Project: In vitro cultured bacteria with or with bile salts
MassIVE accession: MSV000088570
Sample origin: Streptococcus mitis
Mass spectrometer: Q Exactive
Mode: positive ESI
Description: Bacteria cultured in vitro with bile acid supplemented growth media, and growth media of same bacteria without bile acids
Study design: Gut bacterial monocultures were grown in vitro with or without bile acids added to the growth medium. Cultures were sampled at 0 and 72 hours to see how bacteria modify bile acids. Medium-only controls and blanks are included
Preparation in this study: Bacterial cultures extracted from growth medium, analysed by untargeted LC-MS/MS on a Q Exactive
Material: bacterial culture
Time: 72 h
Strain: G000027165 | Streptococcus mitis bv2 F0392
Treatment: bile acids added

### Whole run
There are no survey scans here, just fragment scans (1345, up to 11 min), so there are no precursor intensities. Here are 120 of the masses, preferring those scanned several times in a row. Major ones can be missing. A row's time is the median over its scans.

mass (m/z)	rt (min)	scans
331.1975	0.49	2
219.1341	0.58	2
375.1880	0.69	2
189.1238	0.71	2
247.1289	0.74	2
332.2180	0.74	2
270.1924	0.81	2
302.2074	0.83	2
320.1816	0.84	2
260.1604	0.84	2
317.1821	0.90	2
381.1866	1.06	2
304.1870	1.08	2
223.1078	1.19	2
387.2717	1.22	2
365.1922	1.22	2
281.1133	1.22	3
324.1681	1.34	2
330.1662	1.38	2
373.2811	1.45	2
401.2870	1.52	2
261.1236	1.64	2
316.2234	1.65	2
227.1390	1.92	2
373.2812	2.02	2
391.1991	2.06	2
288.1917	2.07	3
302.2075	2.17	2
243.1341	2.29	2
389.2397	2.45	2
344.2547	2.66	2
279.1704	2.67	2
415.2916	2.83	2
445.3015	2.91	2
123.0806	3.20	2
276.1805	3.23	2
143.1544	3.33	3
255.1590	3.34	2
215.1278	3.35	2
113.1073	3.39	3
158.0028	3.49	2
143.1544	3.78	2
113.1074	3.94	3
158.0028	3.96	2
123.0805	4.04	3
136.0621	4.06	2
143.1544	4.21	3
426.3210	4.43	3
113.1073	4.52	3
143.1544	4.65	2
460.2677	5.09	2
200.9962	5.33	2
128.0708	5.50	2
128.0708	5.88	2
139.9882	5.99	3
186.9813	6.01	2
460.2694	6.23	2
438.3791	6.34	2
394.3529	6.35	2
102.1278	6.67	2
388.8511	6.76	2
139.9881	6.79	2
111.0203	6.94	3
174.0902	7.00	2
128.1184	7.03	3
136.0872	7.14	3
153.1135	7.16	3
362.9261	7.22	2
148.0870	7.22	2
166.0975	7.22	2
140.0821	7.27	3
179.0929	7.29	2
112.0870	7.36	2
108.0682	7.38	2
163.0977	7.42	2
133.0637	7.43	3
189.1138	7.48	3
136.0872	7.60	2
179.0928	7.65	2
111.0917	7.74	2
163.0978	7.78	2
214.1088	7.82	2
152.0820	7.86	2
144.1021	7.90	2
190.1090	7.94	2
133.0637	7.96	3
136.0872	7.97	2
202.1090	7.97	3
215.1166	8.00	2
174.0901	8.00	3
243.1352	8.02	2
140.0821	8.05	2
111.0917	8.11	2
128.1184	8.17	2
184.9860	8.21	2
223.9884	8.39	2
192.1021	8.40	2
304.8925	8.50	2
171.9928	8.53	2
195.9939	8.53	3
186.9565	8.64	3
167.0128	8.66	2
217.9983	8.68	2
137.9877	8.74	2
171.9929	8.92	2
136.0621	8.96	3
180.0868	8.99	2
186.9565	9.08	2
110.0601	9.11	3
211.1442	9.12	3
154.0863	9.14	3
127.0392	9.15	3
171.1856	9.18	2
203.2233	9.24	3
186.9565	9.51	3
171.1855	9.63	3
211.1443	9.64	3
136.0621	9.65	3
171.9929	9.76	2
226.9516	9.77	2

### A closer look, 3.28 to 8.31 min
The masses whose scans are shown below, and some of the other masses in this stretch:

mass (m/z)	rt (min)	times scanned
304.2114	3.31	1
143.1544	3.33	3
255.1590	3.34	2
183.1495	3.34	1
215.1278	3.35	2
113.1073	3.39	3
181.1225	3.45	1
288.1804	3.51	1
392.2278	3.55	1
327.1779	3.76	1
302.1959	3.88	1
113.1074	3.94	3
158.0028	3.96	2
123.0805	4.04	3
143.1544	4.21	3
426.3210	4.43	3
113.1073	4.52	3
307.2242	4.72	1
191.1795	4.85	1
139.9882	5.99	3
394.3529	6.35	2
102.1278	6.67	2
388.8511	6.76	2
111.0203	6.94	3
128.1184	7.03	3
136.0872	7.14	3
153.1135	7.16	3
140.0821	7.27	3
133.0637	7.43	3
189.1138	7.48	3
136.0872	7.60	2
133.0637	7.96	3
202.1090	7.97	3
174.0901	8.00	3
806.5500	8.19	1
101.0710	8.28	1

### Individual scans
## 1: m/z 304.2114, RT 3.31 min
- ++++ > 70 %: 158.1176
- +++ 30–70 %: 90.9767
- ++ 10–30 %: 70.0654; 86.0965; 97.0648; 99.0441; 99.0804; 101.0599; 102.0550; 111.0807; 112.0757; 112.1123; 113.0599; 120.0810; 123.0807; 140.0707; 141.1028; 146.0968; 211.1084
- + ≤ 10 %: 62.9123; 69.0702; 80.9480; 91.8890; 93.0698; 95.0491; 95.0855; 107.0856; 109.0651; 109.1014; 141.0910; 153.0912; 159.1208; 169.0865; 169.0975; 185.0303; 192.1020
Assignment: Small ions: 158.1176 C8H16NO2+, 146.0968 C10H12N+, 141.1028 C7H13N2O+, 141.0910 C8H13O2+, 120.0810 C8H10N+, 113.0599 C6H9O2+, 112.1123 C7H14N+, 112.0757 C6H10NO+, 111.0807 C7H11O+, 109.1014 C8H13+, 107.0856 C8H11+, 102.0550 C4H8NO2+, 101.0599 C5H9O2+, 99.0804 C6H11O+, 99.0441 C5H7O2+, 97.0648 C6H9O+, 95.0855 C7H11+, 95.0491 C6H7O+, 93.0698 C7H9+, 86.0965 C5H12N+, 70.0654 C4H8N+, 69.0702 C5H9+.

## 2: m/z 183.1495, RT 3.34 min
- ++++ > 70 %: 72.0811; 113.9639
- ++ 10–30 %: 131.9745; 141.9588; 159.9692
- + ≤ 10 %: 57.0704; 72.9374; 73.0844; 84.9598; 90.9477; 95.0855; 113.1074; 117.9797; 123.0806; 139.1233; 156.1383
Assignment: C10H19N2O+; most likely C10H18N2O as [M+H]+. No structure assigned. Some main peaks are unassigned, so the spectrum may be mixed.

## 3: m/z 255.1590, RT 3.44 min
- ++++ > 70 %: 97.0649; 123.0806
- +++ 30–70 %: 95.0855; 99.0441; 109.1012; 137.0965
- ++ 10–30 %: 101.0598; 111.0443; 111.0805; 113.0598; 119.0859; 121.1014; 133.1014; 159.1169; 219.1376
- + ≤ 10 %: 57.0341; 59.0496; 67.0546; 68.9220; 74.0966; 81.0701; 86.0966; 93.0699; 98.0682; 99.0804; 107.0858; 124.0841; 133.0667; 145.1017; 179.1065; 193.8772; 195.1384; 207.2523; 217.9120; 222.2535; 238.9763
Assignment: C14H23O4+; most likely C14H22O4 as [M+H]+. No structure assigned. Confidence 0.88.
Peaks: 57.0341 = C3H5O+ | 59.0496 = C3H7O+ | 67.0546 = C5H7+ | 81.0701 = C6H9+ | 93.0699 = C7H9+ | 95.0855 = C7H11+ | 97.0649 = C6H9O+ | 99.0441 = C5H7O2+ | 99.0804 = C6H11O+ | 101.0598 = C5H9O2+ | 107.0858 = C8H11+ | 109.1012 = C8H13+ | 111.0443 = C6H7O2+ | 111.0805 = C7H11O+ | 113.0598 = C6H9O2+ | 119.0859 = C9H11+ | 121.1014 = C9H13+ | 123.0806 = C8H11O+ | 133.1014 = C10H13+ | 137.0965 = C9H13O+ | 145.1017 = C11H13+ | 159.1169 = C12H15+ | 179.1065 = C11H15O2+ loss of C3H8O2 | 195.1384 = C12H19O2+ loss of C2H4O2 | 219.1376 = C14H19O2+ loss of 2 H2O

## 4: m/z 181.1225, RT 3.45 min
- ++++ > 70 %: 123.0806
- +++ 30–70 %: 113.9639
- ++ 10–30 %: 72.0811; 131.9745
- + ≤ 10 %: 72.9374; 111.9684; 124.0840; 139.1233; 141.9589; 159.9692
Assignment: Best ion formula, uncertain: C11H17O2+. This ion alone may not settle the call. Confidence 0.74.
Peaks: 123.0806 = C8H11O+ loss of C3H6O

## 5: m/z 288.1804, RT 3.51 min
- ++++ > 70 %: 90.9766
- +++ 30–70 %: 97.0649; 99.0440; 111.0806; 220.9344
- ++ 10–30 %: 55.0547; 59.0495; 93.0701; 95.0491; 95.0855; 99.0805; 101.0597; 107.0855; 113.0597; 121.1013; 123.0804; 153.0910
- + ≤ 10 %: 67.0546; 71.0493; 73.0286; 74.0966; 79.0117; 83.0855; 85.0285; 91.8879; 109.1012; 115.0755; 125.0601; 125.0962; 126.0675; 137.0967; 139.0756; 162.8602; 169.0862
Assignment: C14H26NO5+; most likely C14H22O5 as [M+NH4]+. No structure assigned. A better scan would help confirm this. Confidence 0.70.
Peaks: 55.0547 = C4H7+ | 59.0495 = C3H7O+ | 67.0546 = C5H7+ | 71.0493 = C4H7O+ | 73.0286 = C3H5O2+ | 83.0855 = C6H11+ | 85.0285 = C4H5O2+ | 93.0701 = C7H9+ | 95.0491 = C6H7O+ | 95.0855 = C7H11+ | 97.0649 = C6H9O+ | 99.0440 = C5H7O2+ | 99.0805 = C6H11O+ | 101.0597 = C5H9O2+ | 107.0855 = C8H11+ | 109.1012 = C8H13+ | 111.0806 = C7H11O+ | 113.0597 = C6H9O2+ | 115.0755 = C6H11O2+ | 121.1013 = C9H13+ | 123.0804 = C8H11O+ | 125.0601 = C7H9O2+ | 125.0962 = C8H13O+ | 137.0967 = C9H13O+ | 139.0756 = C8H11O2+ | 153.0910 = C9H13O2+ | 169.0862 = C9H13O3+

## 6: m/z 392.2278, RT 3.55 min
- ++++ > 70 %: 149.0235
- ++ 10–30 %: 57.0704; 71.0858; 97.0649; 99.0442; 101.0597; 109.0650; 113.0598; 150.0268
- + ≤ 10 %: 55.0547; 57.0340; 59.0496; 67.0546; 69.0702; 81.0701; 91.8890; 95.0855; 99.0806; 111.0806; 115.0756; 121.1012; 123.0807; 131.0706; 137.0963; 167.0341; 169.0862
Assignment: Best ion formula, uncertain: C18H34NO8+. Confidence 0.76.
Peaks: 55.0547 = C4H7+ | 57.0340 = C3H5O+ | 57.0704 = C4H9+ | 59.0496 = C3H7O+ | 69.0702 = C5H9+ | 71.0858 = C5H11+ | 81.0701 = C6H9+ | 95.0855 = C7H11+ | 97.0649 = C6H9O+ | 99.0442 = C5H7O2+ | 101.0597 = C5H9O2+ | 109.0650 = C7H9O+ | 111.0806 = C7H11O+ | 113.0598 = C6H9O2+ | 115.0756 = C6H11O2+ | 121.1012 = C9H13+ | 123.0807 = C8H11O+ | 131.0706 = C6H11O3+ | 137.0963 = C9H13O+ | 149.0235 = C8H5O3+ | 167.0341 = C8H7O4+ | 169.0862 = C9H13O3+

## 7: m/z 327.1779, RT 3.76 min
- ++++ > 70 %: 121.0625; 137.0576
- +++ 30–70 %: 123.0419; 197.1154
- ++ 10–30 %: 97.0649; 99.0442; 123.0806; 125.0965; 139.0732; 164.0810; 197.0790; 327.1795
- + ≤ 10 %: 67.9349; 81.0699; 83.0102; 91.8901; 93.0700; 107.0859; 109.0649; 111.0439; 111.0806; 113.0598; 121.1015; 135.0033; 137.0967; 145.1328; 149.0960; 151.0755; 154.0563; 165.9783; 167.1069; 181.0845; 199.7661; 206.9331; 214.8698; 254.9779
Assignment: Small ions: 149.0960 C10H13O+, 137.0967 C9H13O+, 125.0965 C8H13O+, 123.0806 C8H11O+, 121.1015 C9H13+, 113.0598 C6H9O2+, 111.0806 C7H11O+, 111.0439 C6H7O2+, 109.0649 C7H9O+, 107.0859 C8H11+, 99.0442 C5H7O2+, 97.0649 C6H9O+, 93.0700 C7H9+, 81.0699 C6H9+. Candidate ion formulas, none certain: C15H28NaO6+, score 0.14.

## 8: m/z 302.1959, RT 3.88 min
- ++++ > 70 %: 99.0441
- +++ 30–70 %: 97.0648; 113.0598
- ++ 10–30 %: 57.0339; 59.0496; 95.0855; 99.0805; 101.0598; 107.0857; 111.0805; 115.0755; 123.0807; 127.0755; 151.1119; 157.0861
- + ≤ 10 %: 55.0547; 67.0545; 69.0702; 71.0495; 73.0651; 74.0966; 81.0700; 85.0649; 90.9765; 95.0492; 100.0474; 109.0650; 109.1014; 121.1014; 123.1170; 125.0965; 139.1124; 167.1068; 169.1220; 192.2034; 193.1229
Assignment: C15H28NO5+; most likely C15H24O5 as [M+NH4]+. No structure assigned. Confidence 0.90.
Peaks: 55.0547 = C4H7+ | 57.0339 = C3H5O+ | 59.0496 = C3H7O+ | 67.0545 = C5H7+ | 69.0702 = C5H9+ | 71.0495 = C4H7O+ | 73.0651 = C4H9O+ | 81.0700 = C6H9+ | 85.0649 = C5H9O+ | 95.0855 = C7H11+ | 97.0648 = C6H9O+ | 99.0441 = C5H7O2+ | 99.0805 = C6H11O+ | 101.0598 = C5H9O2+ | 107.0857 = C8H11+ | 109.0650 = C7H9O+ | 109.1014 = C8H13+ | 111.0805 = C7H11O+ | 113.0598 = C6H9O2+ | 115.0755 = C6H11O2+ | 121.1014 = C9H13+ | 123.0807 = C8H11O+ | 123.1170 = C9H15+ | 125.0965 = C8H13O+ | 127.0755 = C7H11O2+ | 139.1124 = C9H15O+ | 151.1119 = C10H15O+ | 157.0861 = C8H13O3+ | 167.1068 = C10H15O2+ | 169.1220 = C10H17O2+ | 193.1229 = C12H17O2+

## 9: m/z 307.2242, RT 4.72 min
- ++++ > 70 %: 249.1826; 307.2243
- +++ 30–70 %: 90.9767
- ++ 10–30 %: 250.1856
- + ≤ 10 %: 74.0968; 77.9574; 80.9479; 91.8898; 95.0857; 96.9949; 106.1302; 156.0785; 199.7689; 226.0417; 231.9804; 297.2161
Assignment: Small ions: 95.0857 C7H11+, 74.0968 C4H12N+.

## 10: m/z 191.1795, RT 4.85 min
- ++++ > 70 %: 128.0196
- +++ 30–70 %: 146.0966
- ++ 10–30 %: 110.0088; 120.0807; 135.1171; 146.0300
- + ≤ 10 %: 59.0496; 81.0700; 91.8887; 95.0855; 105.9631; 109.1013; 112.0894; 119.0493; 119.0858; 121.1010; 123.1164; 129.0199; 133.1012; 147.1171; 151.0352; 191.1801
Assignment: Mass differences fit C4H8 to 135.1171. Small ions: 147.1171 C11H15+, 135.1171 C10H15+, 133.1012 C10H13+, 121.1010 C9H13+, 119.0858 C9H11+, 109.1013 C8H13+, 95.0855 C7H11+, 81.0700 C6H9+.

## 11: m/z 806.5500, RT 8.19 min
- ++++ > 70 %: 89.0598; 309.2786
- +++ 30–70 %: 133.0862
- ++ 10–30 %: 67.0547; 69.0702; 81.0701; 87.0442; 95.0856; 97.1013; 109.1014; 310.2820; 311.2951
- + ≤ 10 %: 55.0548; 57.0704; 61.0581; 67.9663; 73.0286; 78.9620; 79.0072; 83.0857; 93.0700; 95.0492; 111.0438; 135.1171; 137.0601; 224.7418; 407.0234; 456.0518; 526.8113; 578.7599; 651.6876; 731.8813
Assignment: Small ions: 137.0601 C8H9O2+, 135.1171 C10H15+, 133.0862 C6H13O3+, 111.0438 C6H7O2+, 109.1014 C8H13+, 97.1013 C7H13+, 95.0856 C7H11+, 95.0492 C6H7O+, 93.0700 C7H9+, 89.0598 C4H9O2+, 87.0442 C4H7O2+, 83.0857 C6H11+, 81.0701 C6H9+, 73.0286 C3H5O2+, 69.0702 C5H9+, 67.0547 C5H7+, 57.0704 C4H9+, 55.0548 C4H7+.

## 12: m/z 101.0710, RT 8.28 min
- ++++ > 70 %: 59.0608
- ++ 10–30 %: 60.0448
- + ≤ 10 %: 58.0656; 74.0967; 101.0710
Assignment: C4H9N2O+; most likely C4H8N2O as [M+H]+. No structure assigned. Confidence 0.78.
Peaks: 59.0608 = C2H7N2+ loss of C2H2O | 60.0448 = C2H6NO+ loss of C2H3N | 101.0710 = C4H9N2O+ (precursor)
Ranked candidates for C4H8N2O [M+H]+: N-(1-aminoethenyl)acetamide, C=C(N)NC(C)=O (0.19) | N-(methyliminomethyl)acetamide, CN=CNC(C)=O (0.07) | none of these (0.74)

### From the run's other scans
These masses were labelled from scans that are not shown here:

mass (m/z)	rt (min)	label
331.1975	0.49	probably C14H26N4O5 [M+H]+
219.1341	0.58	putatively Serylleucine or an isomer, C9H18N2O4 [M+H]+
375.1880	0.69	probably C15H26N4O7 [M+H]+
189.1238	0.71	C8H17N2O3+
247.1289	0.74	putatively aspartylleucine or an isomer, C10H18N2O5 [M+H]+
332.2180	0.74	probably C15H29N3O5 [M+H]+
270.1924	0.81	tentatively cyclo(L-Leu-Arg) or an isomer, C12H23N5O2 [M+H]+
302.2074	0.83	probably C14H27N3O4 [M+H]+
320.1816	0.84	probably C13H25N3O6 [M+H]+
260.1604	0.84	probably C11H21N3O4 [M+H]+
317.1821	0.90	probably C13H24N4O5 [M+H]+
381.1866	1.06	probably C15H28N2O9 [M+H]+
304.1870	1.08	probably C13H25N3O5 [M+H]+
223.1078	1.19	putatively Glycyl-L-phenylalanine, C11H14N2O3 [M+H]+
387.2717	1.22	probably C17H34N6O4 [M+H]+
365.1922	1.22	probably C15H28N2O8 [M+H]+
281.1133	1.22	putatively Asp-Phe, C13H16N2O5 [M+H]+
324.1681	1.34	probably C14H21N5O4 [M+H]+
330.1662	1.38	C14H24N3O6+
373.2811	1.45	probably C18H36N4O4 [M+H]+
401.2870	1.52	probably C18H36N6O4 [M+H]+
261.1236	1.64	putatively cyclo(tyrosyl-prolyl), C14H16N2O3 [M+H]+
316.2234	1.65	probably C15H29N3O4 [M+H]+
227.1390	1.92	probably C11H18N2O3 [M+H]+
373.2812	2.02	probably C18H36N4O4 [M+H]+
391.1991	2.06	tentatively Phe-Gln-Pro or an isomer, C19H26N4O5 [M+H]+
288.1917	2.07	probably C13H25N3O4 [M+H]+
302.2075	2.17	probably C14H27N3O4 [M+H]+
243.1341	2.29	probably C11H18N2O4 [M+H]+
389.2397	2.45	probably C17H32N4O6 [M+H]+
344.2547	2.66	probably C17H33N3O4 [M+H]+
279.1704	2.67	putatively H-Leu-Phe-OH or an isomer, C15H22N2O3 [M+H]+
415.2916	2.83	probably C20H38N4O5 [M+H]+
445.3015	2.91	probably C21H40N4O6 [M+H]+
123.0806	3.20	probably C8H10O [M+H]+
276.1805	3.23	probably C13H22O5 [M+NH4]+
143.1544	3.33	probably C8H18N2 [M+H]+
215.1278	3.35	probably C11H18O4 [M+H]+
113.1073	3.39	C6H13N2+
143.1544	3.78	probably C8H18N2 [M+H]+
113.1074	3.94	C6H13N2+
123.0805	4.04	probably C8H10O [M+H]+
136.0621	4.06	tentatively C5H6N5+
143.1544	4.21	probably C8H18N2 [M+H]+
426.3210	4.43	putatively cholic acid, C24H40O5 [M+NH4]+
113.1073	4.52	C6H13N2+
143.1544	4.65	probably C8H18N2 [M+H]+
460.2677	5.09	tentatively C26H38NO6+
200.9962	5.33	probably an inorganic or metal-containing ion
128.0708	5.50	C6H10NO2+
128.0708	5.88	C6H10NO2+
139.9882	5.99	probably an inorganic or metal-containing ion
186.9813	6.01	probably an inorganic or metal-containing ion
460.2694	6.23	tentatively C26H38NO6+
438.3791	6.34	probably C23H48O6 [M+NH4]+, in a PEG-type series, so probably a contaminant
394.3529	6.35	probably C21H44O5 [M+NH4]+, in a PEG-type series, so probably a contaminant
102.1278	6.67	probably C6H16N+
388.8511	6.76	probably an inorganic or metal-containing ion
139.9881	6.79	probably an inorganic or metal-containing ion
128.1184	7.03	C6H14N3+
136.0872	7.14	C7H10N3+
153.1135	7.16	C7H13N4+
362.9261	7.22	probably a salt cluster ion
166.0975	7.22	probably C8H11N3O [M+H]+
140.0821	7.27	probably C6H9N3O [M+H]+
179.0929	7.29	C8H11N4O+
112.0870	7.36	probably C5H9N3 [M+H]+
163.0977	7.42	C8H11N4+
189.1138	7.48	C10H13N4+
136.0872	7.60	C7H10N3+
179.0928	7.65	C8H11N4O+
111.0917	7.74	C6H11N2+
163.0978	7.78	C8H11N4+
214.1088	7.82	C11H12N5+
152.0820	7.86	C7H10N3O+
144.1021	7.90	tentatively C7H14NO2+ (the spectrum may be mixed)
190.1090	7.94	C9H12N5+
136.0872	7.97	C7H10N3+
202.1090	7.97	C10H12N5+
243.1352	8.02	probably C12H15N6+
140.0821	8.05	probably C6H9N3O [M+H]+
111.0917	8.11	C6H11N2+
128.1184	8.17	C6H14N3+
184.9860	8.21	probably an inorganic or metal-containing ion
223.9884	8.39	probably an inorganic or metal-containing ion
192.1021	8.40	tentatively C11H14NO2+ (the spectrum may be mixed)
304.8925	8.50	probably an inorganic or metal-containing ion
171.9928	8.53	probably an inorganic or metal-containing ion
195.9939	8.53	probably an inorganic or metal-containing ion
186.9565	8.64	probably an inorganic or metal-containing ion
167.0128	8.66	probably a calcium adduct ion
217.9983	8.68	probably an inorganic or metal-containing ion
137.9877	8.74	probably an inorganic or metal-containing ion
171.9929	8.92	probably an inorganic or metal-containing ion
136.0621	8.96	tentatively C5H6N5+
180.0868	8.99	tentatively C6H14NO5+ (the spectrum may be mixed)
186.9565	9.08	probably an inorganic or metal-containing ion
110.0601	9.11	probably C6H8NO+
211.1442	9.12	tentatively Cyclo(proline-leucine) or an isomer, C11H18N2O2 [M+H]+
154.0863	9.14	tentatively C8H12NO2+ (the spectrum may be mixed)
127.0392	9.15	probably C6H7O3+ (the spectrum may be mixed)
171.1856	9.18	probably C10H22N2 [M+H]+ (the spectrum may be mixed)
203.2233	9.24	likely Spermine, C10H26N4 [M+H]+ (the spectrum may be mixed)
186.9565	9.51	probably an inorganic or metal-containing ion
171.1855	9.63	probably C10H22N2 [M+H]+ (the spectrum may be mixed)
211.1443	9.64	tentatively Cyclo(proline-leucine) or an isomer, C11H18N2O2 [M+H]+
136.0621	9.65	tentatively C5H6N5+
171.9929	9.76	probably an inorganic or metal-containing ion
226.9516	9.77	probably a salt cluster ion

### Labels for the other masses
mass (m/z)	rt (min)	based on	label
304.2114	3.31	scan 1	no label
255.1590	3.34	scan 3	probably C14H22O4 [M+H]+
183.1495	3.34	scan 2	probably C10H18N2O [M+H]+ (the spectrum may be mixed)
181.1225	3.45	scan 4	tentatively C11H17O2+
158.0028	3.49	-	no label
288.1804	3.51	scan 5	probably C14H22O5 [M+NH4]+
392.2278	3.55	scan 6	tentatively C18H34NO8+
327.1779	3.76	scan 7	no label
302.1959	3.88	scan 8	probably C15H24O5 [M+NH4]+
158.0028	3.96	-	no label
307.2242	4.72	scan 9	no label
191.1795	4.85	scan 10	no label
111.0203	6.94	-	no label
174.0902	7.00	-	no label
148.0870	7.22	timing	probably [M+H-H2O]+ of the molecule that gives 166.0975 (C8H11N3O)
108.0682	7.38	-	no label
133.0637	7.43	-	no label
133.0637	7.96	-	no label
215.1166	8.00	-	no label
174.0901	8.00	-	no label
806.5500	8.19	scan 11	no label
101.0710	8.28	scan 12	probably C4H8N2O [M+H]+

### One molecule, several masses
- At 7.22 min, 2 masses probably come from one molecule, C8H11N3O: 166.0975 [M+H]+ and 148.0870 [M+H-H2O]+.